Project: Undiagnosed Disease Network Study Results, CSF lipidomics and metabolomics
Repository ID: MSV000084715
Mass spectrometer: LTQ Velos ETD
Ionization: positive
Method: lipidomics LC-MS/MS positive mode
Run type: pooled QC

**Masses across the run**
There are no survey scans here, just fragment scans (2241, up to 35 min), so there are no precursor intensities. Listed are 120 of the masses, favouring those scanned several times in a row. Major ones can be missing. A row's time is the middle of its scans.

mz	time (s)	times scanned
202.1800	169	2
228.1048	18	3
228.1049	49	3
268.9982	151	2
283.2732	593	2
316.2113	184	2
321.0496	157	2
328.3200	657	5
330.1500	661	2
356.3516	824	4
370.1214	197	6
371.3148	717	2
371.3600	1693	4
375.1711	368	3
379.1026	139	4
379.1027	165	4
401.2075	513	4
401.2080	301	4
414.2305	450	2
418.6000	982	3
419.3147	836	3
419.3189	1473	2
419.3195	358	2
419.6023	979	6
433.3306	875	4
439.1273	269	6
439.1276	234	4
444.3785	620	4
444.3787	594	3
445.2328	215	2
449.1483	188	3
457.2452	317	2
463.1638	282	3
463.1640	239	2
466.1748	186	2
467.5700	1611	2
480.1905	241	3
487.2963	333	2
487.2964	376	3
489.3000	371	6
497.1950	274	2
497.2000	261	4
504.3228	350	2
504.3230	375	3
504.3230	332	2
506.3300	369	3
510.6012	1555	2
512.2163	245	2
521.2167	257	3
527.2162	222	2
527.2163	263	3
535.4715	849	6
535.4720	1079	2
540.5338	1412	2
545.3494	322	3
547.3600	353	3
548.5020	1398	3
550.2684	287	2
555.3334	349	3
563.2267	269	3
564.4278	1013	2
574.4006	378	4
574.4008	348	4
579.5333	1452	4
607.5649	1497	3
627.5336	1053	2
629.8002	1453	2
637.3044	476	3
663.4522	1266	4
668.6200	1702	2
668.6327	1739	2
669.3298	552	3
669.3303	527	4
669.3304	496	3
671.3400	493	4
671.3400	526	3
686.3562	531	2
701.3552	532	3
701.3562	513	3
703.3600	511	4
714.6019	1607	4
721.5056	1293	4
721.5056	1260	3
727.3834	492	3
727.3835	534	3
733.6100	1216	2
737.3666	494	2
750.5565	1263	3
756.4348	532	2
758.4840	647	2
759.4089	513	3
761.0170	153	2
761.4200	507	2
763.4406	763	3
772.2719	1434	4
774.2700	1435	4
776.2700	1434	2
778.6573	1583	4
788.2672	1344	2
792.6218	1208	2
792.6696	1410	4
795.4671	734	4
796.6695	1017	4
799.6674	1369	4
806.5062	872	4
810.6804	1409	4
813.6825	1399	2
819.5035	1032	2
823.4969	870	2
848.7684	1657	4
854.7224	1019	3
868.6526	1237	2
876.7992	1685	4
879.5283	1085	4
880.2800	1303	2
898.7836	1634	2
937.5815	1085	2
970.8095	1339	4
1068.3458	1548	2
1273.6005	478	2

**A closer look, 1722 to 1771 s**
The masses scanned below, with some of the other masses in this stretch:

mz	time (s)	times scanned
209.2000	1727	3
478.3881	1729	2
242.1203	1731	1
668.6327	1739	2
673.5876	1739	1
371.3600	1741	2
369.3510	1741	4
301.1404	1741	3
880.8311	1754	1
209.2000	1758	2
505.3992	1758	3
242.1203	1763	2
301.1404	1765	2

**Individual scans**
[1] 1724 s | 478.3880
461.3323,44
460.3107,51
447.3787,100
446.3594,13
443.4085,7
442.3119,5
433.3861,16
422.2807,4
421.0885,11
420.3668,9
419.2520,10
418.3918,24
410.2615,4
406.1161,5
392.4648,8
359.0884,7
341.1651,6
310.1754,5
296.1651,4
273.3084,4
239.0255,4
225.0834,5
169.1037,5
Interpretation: Ion formula probably C29H52NO4+. A better scan would help confirm this. Some main peaks are unassigned, so the spectrum may be mixed.

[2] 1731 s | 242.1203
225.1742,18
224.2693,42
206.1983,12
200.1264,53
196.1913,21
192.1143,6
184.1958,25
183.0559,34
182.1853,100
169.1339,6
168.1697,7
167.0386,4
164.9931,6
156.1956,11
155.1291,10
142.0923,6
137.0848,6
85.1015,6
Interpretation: Fragments with one fitting formula: 169.1339 C9H17N2O+, 85.1015 C6H13+.

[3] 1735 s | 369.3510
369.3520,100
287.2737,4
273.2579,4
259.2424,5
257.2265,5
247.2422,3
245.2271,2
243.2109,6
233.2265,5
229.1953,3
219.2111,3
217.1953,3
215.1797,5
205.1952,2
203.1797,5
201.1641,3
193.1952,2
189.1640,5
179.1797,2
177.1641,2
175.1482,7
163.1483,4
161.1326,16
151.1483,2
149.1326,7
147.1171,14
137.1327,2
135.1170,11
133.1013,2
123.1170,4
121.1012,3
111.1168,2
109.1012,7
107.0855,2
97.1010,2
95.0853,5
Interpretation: Composition C27H45+; not identified further. (p = 1.00). Class: Steroids and steroid derivatives.
Peaks: 95.0853 C7H11+; 97.1010 C7H13+; 107.0855 C8H11+; 109.1012 C8H13+; 111.1168 C8H15+; 121.1012 C9H13+; 123.1170 C9H15+; 133.1013 C10H13+; 135.1170 C10H15+; 137.1327 C10H17+; 147.1171 C11H15+; 149.1326 C11H17+; 151.1483 C11H19+; 161.1326 C12H17+; 163.1483 C12H19+; 175.1482 C13H19+; 177.1641 C13H21+; 179.1797 C13H23+; 189.1640 C14H21+; 193.1952 C14H25+; 201.1641 C15H21+; 203.1797 C15H23+; 205.1952 C15H25+; 215.1797 C16H23+; 217.1953 C16H25+; 219.2111 C16H27+; 229.1953 C17H25+; 233.2265 C17H29+; 243.2109 C18H27+; 245.2271 C18H29+; 247.2422 C18H31+; 257.2265 C19H29+; 259.2424 C19H31+; 273.2579 C20H33+ loss of C7H12; 287.2737 C21H35+ loss of C6H10; 369.3520 precursor

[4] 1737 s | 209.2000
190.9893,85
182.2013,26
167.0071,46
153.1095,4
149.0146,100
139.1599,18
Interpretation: Ion formula probably C13H25N2+. A better scan would help confirm this. Some main peaks are unassigned, so the spectrum may be mixed.

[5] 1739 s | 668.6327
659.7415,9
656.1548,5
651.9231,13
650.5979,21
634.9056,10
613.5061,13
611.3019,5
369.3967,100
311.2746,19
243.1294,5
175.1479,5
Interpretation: Ion formula probably C45H82NO2+. (p = 0.53).
Peaks: 175.1479 C13H19+; 650.5979 C45H78O2+•

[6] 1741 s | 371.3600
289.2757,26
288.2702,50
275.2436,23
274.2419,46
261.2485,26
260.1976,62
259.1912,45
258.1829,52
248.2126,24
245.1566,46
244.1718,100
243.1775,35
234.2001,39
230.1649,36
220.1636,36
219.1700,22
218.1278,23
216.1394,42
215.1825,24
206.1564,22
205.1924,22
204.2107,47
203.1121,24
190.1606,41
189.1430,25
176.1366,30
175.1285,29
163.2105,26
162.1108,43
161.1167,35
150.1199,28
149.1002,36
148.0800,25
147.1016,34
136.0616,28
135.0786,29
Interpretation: Fragments with one fitting formula: 147.1016 C7H15O3+, 136.0616 C5H6N5+. Often a marker: 136.0616 (protonated adenine); isomers are possible.

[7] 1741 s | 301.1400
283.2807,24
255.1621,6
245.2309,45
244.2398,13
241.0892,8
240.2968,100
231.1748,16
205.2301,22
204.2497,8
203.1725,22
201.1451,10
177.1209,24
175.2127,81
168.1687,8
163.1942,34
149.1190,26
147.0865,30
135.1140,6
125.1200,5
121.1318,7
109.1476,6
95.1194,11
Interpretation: Composition C16H22NaO4+; not identified further. Another ion of the same compound would help confirm this.

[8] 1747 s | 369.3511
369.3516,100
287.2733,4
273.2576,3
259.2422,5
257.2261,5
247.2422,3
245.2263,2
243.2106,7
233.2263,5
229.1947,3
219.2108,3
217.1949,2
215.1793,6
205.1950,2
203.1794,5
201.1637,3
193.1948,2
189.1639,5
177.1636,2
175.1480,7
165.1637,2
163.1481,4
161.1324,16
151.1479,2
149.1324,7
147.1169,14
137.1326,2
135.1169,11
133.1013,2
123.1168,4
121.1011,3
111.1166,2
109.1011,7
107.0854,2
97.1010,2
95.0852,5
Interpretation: Composition C27H45+; not identified further. (p = 1.00). Class: Steroids and steroid derivatives.
Peaks: 95.0852 C7H11+; 97.1010 C7H13+; 107.0854 C8H11+; 109.1011 C8H13+; 111.1166 C8H15+; 121.1011 C9H13+; 123.1168 C9H15+; 133.1013 C10H13+; 135.1169 C10H15+; 137.1326 C10H17+; 147.1169 C11H15+; 149.1324 C11H17+; 151.1479 C11H19+; 161.1324 C12H17+; 163.1481 C12H19+; 165.1637 C12H21+; 175.1480 C13H19+; 177.1636 C13H21+; 189.1639 C14H21+; 193.1948 C14H25+; 201.1637 C15H21+; 203.1794 C15H23+; 205.1950 C15H25+; 215.1793 C16H23+; 217.1949 C16H25+; 219.2108 C16H27+; 229.1947 C17H25+; 233.2263 C17H29+; 243.2106 C18H27+; 245.2263 C18H29+; 247.2422 C18H31+; 257.2261 C19H29+; 259.2422 C19H31+; 273.2576 C20H33+ loss of C7H12; 287.2733 C21H35+ loss of C6H10; 369.3516 precursor

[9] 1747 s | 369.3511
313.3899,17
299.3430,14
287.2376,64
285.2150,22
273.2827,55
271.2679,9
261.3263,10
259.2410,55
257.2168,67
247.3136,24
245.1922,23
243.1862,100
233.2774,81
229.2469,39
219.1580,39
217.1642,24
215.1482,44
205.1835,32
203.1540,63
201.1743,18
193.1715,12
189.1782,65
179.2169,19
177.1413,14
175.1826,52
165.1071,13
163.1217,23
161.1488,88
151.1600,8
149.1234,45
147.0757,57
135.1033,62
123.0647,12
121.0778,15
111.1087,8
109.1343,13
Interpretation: Ion formula probably C27H45+. A better scan would help confirm this. Some main peaks are unassigned, so the spectrum may be mixed.

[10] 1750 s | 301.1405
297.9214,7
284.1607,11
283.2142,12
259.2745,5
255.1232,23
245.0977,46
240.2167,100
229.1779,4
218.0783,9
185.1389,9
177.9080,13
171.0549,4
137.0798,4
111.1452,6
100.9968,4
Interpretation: Composition C16H22NaO4+; not identified further. Another ion of the same compound would help confirm this.

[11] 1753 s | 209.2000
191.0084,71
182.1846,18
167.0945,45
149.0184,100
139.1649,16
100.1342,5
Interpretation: Ion formula probably C13H25N2+. A better scan would help confirm this. Some main peaks are unassigned, so the spectrum may be mixed.

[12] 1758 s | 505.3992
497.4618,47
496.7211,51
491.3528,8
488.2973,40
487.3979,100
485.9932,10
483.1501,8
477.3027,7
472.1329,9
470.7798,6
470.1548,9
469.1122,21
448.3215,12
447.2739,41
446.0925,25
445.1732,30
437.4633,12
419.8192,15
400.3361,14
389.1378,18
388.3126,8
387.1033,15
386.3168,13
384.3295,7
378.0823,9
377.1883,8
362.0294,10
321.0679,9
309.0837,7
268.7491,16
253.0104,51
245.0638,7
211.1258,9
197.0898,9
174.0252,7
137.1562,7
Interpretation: Ion formula probably C30H53N2O4+. A better scan would help confirm this. Some main peaks are unassigned, so the spectrum may be mixed.

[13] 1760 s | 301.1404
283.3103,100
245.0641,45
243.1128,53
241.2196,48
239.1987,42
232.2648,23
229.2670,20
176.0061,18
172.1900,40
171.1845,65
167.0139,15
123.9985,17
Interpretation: Composition C16H22NaO4+; not identified further. Another ion of the same compound would help confirm this.

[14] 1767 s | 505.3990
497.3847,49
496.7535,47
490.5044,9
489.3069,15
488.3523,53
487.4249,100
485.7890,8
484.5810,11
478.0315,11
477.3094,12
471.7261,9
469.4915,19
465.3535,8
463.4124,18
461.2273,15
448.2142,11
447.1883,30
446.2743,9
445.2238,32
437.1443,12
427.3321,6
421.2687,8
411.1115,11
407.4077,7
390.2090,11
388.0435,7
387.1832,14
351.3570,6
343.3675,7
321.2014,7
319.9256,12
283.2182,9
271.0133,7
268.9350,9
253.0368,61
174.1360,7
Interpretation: Ion formula probably C30H53N2O4+. A better scan would help confirm this.

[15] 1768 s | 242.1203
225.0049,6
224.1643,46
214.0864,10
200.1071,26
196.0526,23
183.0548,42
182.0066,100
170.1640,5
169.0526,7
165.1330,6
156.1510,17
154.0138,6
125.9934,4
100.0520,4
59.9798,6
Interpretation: Ion formula probably C12H20NO2S+. A better scan would help confirm this. Some main peaks are unassigned, so the spectrum may be mixed.

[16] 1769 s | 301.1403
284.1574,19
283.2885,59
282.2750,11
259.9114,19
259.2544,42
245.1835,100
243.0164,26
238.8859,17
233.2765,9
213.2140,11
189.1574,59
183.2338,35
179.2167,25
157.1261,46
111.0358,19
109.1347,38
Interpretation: Composition C16H22NaO4+; not identified further. Another ion of the same compound would help confirm this.

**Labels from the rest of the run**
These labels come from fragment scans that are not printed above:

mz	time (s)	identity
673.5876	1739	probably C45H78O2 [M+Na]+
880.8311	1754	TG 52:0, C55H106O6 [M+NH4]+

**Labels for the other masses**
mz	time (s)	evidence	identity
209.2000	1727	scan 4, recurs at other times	tentatively C13H25N2+ (the spectrum may be mixed) (perhaps background, or a peak's tail)
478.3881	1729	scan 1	tentatively C29H52NO4+ (the spectrum may be mixed)
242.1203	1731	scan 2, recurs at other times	unknown (perhaps background, or a peak's tail)
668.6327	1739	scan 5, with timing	probably [M+NH4]+ of the molecule that gives 673.5876 (C45H78O2)
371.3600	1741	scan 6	unknown
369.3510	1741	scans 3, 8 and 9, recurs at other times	C27H45+ (perhaps background, or a peak's tail)
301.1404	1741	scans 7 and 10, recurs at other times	probably C16H22NaO4+ (perhaps background, or a peak's tail)
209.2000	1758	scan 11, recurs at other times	tentatively C13H25N2+ (the spectrum may be mixed) (perhaps background, or a peak's tail)
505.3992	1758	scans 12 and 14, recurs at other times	tentatively C30H53N2O4+ (the spectrum may be mixed) (perhaps background, or a peak's tail)
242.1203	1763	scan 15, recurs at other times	tentatively C12H20NO2S+ (the spectrum may be mixed) (perhaps background, or a peak's tail)
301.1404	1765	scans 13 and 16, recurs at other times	probably C16H22NaO4+ (perhaps background, or a peak's tail)

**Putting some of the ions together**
- At 1739 s, 2 masses probably come from one molecule, C45H78O2: 673.5876 [M+Na]+ and 668.6327 [M+NH4]+.